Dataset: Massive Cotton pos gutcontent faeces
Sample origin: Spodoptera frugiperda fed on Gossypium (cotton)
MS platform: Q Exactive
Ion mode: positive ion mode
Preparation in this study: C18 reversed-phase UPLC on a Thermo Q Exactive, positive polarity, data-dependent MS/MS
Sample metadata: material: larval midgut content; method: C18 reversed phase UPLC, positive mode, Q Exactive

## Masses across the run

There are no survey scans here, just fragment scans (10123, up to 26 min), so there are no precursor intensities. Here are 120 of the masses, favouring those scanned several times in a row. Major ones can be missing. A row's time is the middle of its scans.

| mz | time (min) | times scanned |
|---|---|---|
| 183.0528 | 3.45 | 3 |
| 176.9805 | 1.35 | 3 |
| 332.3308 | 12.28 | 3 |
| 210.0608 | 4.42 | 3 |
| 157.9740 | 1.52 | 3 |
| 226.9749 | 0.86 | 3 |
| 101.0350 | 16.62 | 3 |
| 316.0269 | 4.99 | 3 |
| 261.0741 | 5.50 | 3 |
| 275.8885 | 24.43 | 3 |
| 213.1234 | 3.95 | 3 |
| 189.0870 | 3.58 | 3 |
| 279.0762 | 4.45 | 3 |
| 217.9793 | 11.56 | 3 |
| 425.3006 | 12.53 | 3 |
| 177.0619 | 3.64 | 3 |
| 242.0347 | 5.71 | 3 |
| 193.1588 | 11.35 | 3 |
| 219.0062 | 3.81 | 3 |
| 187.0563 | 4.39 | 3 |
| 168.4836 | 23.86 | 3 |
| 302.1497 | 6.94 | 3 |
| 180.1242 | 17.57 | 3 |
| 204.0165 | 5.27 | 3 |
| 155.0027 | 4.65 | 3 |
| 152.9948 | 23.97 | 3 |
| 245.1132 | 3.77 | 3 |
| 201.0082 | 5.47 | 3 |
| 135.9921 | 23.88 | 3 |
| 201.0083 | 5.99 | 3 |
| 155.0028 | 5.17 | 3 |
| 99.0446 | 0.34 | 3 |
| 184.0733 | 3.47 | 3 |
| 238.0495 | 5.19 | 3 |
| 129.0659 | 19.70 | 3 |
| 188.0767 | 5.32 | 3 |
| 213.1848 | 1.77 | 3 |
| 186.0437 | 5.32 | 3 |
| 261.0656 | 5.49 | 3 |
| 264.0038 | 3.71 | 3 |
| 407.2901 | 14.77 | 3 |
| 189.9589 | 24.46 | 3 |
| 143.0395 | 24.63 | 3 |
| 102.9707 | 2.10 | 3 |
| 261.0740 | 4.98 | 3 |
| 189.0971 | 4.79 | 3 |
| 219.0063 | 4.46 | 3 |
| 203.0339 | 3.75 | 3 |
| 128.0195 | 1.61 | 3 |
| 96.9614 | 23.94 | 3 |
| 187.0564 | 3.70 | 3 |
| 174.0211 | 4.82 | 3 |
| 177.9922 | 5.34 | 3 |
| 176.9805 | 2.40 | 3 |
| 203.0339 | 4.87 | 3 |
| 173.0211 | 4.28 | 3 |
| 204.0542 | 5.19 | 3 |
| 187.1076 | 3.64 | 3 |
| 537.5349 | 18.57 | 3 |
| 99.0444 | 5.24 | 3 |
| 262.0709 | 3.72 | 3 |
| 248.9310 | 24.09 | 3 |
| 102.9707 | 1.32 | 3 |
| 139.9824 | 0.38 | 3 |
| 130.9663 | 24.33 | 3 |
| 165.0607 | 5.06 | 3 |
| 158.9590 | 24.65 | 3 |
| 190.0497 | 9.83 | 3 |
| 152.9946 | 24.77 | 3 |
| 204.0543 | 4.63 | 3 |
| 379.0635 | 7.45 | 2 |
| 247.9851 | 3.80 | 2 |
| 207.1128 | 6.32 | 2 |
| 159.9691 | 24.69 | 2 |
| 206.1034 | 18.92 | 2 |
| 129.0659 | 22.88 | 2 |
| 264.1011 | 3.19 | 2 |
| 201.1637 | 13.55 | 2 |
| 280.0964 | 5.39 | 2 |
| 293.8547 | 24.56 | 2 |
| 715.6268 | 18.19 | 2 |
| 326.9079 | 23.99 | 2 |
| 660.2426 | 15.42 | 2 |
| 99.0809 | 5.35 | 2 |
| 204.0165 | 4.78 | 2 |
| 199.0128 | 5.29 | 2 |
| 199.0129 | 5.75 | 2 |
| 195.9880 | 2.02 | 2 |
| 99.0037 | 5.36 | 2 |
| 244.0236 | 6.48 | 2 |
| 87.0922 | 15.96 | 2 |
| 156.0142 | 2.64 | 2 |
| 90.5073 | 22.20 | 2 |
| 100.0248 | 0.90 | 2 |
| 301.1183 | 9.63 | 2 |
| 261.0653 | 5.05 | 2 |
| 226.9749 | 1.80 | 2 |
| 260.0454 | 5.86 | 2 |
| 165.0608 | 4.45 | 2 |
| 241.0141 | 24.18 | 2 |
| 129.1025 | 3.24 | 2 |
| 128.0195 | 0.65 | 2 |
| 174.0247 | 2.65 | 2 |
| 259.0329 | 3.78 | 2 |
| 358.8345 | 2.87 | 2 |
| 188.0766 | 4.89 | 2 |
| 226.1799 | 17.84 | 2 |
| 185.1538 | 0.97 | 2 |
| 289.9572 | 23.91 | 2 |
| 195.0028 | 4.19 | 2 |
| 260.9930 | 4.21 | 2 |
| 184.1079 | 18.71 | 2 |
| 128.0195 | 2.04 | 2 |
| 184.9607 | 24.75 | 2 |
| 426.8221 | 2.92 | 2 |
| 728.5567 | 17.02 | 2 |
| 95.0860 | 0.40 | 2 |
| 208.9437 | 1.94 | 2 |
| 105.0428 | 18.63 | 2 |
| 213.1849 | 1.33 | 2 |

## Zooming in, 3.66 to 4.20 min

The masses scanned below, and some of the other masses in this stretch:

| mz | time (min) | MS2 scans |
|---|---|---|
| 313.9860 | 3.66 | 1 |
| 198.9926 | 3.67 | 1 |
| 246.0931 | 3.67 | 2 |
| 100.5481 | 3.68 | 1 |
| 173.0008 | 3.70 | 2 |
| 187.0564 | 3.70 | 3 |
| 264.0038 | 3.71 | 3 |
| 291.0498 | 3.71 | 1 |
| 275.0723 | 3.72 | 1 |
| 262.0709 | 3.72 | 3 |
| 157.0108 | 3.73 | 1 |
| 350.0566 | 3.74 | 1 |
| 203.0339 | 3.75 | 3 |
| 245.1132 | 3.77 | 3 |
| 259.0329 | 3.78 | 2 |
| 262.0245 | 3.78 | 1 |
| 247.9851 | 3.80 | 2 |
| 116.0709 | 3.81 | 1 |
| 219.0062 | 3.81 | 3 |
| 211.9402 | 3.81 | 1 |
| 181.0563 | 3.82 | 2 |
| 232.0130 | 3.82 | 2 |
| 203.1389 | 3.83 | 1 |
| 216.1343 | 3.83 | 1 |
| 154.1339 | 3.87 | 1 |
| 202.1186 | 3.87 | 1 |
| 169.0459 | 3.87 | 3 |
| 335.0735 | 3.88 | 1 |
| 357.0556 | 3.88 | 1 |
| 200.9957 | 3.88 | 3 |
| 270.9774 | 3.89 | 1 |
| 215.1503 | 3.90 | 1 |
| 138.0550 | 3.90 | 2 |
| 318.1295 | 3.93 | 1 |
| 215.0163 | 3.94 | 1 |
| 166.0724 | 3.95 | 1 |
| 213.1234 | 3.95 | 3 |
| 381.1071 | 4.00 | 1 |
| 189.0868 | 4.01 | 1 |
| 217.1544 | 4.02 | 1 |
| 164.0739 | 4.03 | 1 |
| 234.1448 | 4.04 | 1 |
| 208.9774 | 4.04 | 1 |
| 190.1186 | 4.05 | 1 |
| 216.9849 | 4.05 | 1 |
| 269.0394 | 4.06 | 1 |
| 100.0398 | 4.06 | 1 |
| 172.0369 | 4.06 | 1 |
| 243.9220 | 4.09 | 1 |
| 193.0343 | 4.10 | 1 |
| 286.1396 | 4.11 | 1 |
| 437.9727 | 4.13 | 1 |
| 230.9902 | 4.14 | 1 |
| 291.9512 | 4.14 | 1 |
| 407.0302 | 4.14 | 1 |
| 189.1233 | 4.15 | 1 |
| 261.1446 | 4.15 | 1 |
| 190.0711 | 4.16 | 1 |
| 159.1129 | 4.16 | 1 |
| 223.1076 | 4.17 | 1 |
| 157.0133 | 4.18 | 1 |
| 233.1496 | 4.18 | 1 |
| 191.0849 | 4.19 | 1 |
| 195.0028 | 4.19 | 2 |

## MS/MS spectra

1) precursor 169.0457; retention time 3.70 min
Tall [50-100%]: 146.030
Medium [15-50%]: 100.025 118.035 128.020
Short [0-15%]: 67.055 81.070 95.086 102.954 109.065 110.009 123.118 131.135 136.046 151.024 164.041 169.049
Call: Probably not a sample metabolite as such: magnesium adduct ion, MgC5H9N2O3+.

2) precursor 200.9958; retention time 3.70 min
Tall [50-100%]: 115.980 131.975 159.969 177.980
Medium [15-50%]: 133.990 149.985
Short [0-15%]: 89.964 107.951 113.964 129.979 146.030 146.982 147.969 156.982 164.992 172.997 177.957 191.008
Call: Reads as inorganic or metal-containing ion.

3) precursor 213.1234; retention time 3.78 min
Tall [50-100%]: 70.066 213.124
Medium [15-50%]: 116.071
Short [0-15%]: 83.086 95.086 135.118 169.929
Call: Likely formula C10H16N2O3 ([M+H]+, ion C10H17N2O3+).
Structure candidates for C10H16N2O3 [M+H]+, most likely first: Pro-Pro, O=C(O)C1CCCN1C(=O)C1CCCN1: 0.55; not listed: 0.45
Peak formulas, by exact mass: 213.124: C10H17N2O3+ precursor; 116.071: C5H10NO2+ loss of C5H7NO; 70.066: C4H8N+

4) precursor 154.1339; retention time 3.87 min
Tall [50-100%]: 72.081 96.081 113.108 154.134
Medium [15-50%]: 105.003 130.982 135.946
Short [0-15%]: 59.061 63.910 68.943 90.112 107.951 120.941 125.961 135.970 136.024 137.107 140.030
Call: Composition C8H16N3+; not identified further.
Peak formulas, by exact mass: 154.134: C8H16N3+ precursor; 137.107: C8H13N2+ loss of NH3; 113.108: C6H13N2+ loss of C2H3N; 96.081: C6H10N+ loss of C2H6N2; 72.081: C4H10N+ loss of C4H6N2; 59.061: C2H7N2+ loss of C6H9N

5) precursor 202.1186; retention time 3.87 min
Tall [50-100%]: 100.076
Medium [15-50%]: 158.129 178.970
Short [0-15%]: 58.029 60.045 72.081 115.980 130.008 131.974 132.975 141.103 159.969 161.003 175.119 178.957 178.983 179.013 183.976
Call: Composition C8H16N3O3+; not identified further.
Peak formulas, by exact mass: 158.129: C7H16N3O+ loss of CO2; 141.103: C7H13N2O+ loss of CH3NO2; 100.076: C5H10NO+; 72.081: C4H10N+; 60.045: C2H6NO+; 58.029: C2H4NO+

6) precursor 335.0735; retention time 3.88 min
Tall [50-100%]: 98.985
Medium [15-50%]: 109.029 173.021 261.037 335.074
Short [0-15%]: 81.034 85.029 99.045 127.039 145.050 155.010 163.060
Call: Likely formula C9H19O11P ([M+H]+, ion C9H20O11P+).
Structure candidates for C9H19O11P [M+H]+, most likely first: Glycerylphosphoinositol, O=P(O)(OCC(O)CO)OC1C(O)C(O)C(O)C(O)C1O: 0.39; O=P(O)(OCC(O)CO)OC1OC(CO)C(O)C(O)C1O: 0.04; O=P(O)(OC(CO)CO)OC1C(O)C(O)C(O)C(O)C1O (in silico): 0.03; not listed: 0.54
Peak formulas, by exact mass: 335.074: C9H20O11P+ precursor; 261.037: C6H14O9P+ loss of C3H6O2; 173.021: C3H10O6P+; 163.060: C6H11O5+; 127.039: C6H7O3+; 109.029: C6H5O2+; 98.985: H4O4P+; 81.034: C5H5O+

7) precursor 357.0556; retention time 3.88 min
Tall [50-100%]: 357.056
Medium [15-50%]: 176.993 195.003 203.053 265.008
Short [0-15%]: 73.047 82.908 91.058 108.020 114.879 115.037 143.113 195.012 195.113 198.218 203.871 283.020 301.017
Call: Elutes with scan 6, and together they fit one molecule, C9H19O11P, as [M+H]+ there and [M+Na]+ here. So this ion is probably C9H19NaO11P+.
Structure candidates for C9H19O11P [M+Na]+, most likely first: Glycerylphosphoinositol, O=P(O)(OCC(O)CO)OC1C(O)C(O)C(O)C(O)C1O: 0.37; O=P(O)(OC(CO)CO)OC1C(O)C(O)C(O)C(O)C1O (in silico): 0.05; O=P(O)(OCC(O)CO)OC1OC(CO)C(O)C(O)C1O: 0.04; not listed: 0.54
Peak formulas, by exact mass: 357.056: C9H19NaO11P+ precursor; 283.020: C6H13NaO9P+ loss of C3H6O2; 265.008: C6H11NaO8P+ loss of C3H8O3; 203.053: C6H12NaO6+; 195.003: C3H9NaO6P+; 176.993: C3H7NaO5P+; 115.037: C3H8NaO3+

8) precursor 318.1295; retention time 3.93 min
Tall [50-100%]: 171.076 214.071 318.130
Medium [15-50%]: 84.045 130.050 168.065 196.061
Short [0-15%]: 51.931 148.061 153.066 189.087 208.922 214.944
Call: Likely formula C12H19N3O7 ([M+H]+, ion C12H20N3O7+).
Peak formulas, by exact mass: 318.130: C12H20N3O7+ precursor; 214.071: C9H12NO5+; 196.061: C9H10NO4+; 189.087: C7H13N2O4+; 171.076: C7H11N2O3+; 168.065: C8H10NO3+; 153.066: C7H9N2O2+; 148.061: C5H10NO4+; 130.050: C5H8NO3+; 84.045: C4H6NO+

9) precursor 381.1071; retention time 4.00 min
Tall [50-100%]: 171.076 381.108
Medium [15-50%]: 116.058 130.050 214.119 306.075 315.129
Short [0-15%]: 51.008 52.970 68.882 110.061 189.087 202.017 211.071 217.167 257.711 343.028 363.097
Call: Tentative formulas, best first: C14H18N6O5P+, score 0.15. Precursor loses H2O to 363.097. Low-mass fragments fit 171.076 C7H11N2O3+, 130.050 C5H8NO3+, 110.061 C6H8NO+.

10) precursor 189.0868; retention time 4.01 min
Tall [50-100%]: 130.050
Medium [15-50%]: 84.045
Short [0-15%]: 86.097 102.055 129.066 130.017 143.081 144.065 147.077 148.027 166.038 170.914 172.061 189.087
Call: Composition C7H13N2O4+; not identified further. May be an in-source fragment.
Peak formulas, by exact mass: 189.087: C7H13N2O4+ precursor; 172.061: C7H10NO4+ loss of NH3; 147.077: C5H11N2O3+ loss of C2H2O; 130.050: C5H8NO3+ loss of C2H5NO; 129.066: C5H9N2O2+ loss of C2H4O2; 86.097: C5H12N+; 84.045: C4H6NO+

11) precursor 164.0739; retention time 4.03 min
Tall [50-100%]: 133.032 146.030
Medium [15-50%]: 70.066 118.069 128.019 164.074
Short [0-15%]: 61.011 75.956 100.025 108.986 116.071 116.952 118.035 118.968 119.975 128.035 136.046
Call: Ion formula probably C6H14NO2S+.

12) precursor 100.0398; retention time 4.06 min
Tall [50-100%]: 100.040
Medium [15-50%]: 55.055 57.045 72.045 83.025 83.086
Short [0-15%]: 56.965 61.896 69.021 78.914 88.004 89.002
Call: Precursor loses CO to 72.045. Low-mass fragments fit 72.045 C3H6NO+.

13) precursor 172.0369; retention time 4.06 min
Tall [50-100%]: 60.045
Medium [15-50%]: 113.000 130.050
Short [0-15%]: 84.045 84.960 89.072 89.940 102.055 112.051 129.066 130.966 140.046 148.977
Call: Composition C3H11NO5P+; not identified further. This ion alone may not settle the call.
Peak formulas, by exact mass: 113.000: CH6O4P+ loss of C2H5NO; 60.045: C2H6NO+

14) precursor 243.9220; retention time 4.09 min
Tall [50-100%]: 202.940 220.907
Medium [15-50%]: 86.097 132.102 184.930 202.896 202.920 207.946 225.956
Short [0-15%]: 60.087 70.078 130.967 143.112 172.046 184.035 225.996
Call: Reads as inorganic or metal-containing ion.

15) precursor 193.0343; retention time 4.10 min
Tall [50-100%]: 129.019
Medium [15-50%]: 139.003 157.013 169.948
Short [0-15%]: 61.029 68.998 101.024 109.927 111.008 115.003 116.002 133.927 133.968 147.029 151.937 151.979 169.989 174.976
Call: Level 2: Citric acid | C6H8O7 | [M+H]+ | O=C(O)CC(O)(CC(=O)O)C(=O)O.
Peak formulas, by exact mass: 157.013: C6H5O5+ loss of 2 H2O; 147.029: C5H7O5+ loss of CH2O2; 129.019: C5H5O4+ loss of CH2O2 + H2O; 115.003: C4H3O4+ loss of C2H6O3; 111.008: C5H3O3+; 68.998: C3HO2+

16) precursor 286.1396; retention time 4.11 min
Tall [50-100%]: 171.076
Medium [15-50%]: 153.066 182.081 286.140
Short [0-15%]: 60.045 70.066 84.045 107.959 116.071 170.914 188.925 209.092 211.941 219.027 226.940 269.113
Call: Likely formula C12H19N3O5 ([M+H]+, ion C12H20N3O5+). Likely class: Carboxylic acids and derivatives.
Peak formulas, by exact mass: 286.140: C12H20N3O5+ precursor; 269.113: C12H17N2O5+ loss of NH3; 182.081: C9H12NO3+; 171.076: C7H11N2O3+; 153.066: C7H9N2O2+; 116.071: C5H10NO2+; 84.045: C4H6NO+; 70.066: C4H8N+

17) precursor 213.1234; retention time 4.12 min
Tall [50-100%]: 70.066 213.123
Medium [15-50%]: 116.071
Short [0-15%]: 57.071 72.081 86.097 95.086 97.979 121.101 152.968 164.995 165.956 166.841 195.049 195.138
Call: Likely formula C10H16N2O3 ([M+H]+, ion C10H17N2O3+).
Structure candidates for C10H16N2O3 [M+H]+, most likely first: Pro-Pro, O=C(O)C1CCCN1C(=O)C1CCCN1: 0.56; not listed: 0.44
Peak formulas, by exact mass: 213.123: C10H17N2O3+ precursor; 121.101: C9H13+ loss of CH4N2O3; 116.071: C5H10NO2+ loss of C5H7NO; 95.086: C7H11+; 86.097: C5H12N+; 70.066: C4H8N+

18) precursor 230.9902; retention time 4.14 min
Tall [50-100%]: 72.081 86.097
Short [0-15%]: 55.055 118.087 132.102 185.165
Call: Comes out with scan 15, and together they fit one molecule, C6H8O7, as [M+H]+ there and [M+K]+ here. From this scan alone: No annotation.

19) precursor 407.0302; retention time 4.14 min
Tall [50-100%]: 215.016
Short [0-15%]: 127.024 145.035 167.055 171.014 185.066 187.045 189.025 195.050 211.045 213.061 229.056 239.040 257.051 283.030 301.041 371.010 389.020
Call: Ion C18H10F3N2O4S+; neutral C18H9F3N2O4S, RDBE 14; structure open.
Peak formulas, by exact mass: 389.020: C18H8F3N2O3S+ loss of H2O

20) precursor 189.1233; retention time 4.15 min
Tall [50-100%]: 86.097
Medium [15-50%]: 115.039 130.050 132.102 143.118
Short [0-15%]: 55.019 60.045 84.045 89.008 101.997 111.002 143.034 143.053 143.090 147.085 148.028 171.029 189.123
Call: Likely formula C8H16N2O3 ([M+H]+, ion C8H17N2O3+).
Structure candidates for C8H16N2O3 [M+H]+, most likely first: Gly-Ile, CCC(C)C(NC(=O)CN)C(=O)O: 0.15; Gly-Leu, CC(C)CC(NC(=O)CN)C(=O)O: 0.12; not listed: 0.73
Peak formulas, by exact mass: 189.123: C8H17N2O3+ precursor; 143.118: C7H15N2O+ loss of CH2O2; 132.102: C6H14NO2+ loss of C2H3NO; 130.050: C5H8NO3+ loss of C3H9N; 115.039: C5H7O3+ loss of C3H10N2; 86.097: C5H12N+; 84.045: C4H6NO+

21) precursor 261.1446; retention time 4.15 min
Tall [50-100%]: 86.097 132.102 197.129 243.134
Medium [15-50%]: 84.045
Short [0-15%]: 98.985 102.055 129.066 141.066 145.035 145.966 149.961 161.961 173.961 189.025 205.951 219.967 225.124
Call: Likely formula C11H20N2O5 ([M+H]+, ion C11H21N2O5+).
Structure candidates for C11H20N2O5 [M+H]+, most likely first: Glu-Leu, CC(C)CC(NC(=O)C(N)CCC(=O)O)C(=O)O: 0.50; glutamylisoleucine, CCC(C)C(NC(=O)C(N)CCC(=O)O)C(=O)O: 0.06; not listed: 0.44
Peak formulas, by exact mass: 243.134: C11H19N2O4+ loss of H2O; 225.124: C11H17N2O3+ loss of 2 H2O; 197.129: C10H17N2O2+ loss of CH2O2 + H2O; 141.066: C6H9N2O2+; 132.102: C6H14NO2+; 129.066: C5H9N2O2+; 102.055: C4H8NO2+; 86.097: C5H12N+; 84.045: C4H6NO+

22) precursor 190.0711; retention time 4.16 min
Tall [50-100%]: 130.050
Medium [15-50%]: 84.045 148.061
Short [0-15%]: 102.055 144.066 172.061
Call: [M+H]+ of N-acetyl-dl-glutamic acid (C7H11NO5); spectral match. C(=O)(O)C(CCC(=O)O)N=C(C)O.
Peak formulas, by exact mass: 172.061: C7H10NO4+ loss of H2O; 148.061: C5H10NO4+ loss of C2H2O; 144.066: C6H10NO3+ loss of CH2O2; 130.050: C5H8NO3+ loss of C2H4O2; 102.055: C4H8NO2+ loss of C3H4O3; 84.045: C4H6NO+

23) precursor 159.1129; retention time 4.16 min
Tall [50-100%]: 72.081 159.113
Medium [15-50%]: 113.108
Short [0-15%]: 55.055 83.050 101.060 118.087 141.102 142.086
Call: Likely formula C7H14N2O2 ([M+H]+, ion C7H15N2O2+).
Structure candidates for C7H14N2O2 [M+H]+, most likely first: CC(=N)NC(C(=O)O)C(C)C (in silico): 0.16; not listed: 0.84
Peak formulas, by exact mass: 159.113: C7H15N2O2+ precursor; 142.086: C7H12NO2+ loss of NH3; 141.102: C7H13N2O+ loss of H2O; 118.087: C5H12NO2+ loss of C2H3N; 113.108: C6H13N2+ loss of CH2O2; 101.060: C5H9O2+ loss of C2H6N2; 72.081: C4H10N+ loss of C3H5NO2; 55.055: C4H7+

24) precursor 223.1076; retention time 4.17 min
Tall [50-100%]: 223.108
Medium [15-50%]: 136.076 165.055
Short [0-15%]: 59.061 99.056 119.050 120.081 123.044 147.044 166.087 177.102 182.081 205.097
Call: Likely formula C11H14N2O3 ([M+H]+, ion C11H15N2O3+). Likely class: Carboxylic acids and derivatives.
Structure candidates for C11H14N2O3 [M+H]+, most likely first: CC(=N)NC(Cc1ccc(O)cc1)C(=O)O (in silico): 0.11; not listed: 0.89
Peak formulas, by exact mass: 223.108: C11H15N2O3+ precursor; 182.081: C9H12NO3+ loss of C2H3N; 177.102: C10H13N2O+ loss of CH2O2; 165.055: C9H9O3+ loss of C2H6N2; 147.044: C9H7O2+ loss of C2H8N2O; 136.076: C8H10NO+ loss of C3H5NO2; 123.044: C7H7O2+; 120.081: C8H10N+; 119.050: C8H7O+; 99.056: C4H7N2O+; 59.061: C2H7N2+

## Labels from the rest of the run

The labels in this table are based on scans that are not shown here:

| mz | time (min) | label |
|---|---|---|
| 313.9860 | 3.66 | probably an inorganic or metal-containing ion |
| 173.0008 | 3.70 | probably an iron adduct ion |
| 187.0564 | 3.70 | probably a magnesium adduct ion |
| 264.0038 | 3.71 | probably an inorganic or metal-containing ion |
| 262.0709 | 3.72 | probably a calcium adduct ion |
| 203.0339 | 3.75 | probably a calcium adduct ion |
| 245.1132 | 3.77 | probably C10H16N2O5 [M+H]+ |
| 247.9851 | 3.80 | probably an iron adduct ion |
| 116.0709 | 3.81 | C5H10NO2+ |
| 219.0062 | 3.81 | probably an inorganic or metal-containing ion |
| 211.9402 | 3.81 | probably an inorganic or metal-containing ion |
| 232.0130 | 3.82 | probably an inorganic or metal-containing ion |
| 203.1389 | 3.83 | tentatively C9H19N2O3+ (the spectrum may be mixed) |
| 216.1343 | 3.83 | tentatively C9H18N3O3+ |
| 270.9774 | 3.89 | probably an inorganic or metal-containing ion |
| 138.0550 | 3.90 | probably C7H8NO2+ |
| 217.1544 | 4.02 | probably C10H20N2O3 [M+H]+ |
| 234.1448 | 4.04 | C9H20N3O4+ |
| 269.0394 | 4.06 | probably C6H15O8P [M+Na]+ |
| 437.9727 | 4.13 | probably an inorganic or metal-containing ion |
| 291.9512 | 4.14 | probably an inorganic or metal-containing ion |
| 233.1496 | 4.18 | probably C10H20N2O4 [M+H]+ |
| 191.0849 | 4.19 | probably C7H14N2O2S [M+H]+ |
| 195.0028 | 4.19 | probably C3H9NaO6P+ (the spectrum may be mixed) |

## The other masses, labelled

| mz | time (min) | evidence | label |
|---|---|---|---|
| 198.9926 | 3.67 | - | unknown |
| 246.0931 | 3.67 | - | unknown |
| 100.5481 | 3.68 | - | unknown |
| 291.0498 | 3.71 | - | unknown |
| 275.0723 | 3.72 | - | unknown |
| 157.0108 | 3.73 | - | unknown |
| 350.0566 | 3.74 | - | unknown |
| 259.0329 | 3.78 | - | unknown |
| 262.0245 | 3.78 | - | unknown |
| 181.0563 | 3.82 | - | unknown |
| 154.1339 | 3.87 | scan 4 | C8H16N3+ |
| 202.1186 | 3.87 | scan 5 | C8H16N3O3+ |
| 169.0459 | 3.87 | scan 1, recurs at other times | probably a magnesium adduct ion (perhaps background, or a peak's tail) |
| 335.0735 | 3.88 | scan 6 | probably C9H19O11P [M+H]+ |
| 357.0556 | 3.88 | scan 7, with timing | probably [M+Na]+ of the molecule that gives 335.0735 (C9H19O11P) |
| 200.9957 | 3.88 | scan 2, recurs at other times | probably an inorganic or metal-containing ion (perhaps background, or a peak's tail) |
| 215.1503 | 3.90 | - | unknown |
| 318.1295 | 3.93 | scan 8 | probably C12H19N3O7 [M+H]+ |
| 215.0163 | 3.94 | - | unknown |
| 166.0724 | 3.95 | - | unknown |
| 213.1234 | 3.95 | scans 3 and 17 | probably C10H16N2O3 [M+H]+ |
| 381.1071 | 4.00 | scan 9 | unknown |
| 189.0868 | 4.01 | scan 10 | C7H13N2O4+ |
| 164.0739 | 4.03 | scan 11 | tentatively C6H14NO2S+ |
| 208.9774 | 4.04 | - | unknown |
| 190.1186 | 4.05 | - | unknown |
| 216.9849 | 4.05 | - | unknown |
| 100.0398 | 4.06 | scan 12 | unknown |
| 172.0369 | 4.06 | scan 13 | probably C3H11NO5P+ |
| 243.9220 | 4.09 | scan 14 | probably an inorganic or metal-containing ion |
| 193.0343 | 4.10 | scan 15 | putatively Citric acid, C6H8O7 [M+H]+ |
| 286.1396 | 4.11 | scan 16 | probably C12H19N3O5 [M+H]+ |
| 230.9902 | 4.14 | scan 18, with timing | probably [M+K]+ of the molecule that gives 193.0343 (putatively Citric acid) |
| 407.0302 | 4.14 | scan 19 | C18H10F3N2O4S+ |
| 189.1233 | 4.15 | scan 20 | probably C8H16N2O3 [M+H]+ |
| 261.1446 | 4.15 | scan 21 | probably C11H20N2O5 [M+H]+ |
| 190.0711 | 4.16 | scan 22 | putatively N-acetyl-dl-glutamic acid, C7H11NO5 [M+H]+ |
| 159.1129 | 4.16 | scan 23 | probably C7H14N2O2 [M+H]+ |
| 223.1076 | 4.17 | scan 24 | probably C11H14N2O3 [M+H]+ |
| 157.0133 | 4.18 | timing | probably [M+H-2H2O]+ of the molecule that gives 193.0343 (putatively Citric acid) |

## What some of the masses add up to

- At 3.88 min, 2 masses probably come from one molecule, C9H19O11P: 335.0735 [M+H]+ and 357.0556 [M+Na]+.
- At 4.10 min, 3 masses probably come from one molecule, putatively Citric acid (C6H8O7): 193.0343 [M+H]+, 230.9902 [M+K]+ and 157.0133 [M+H-2H2O]+.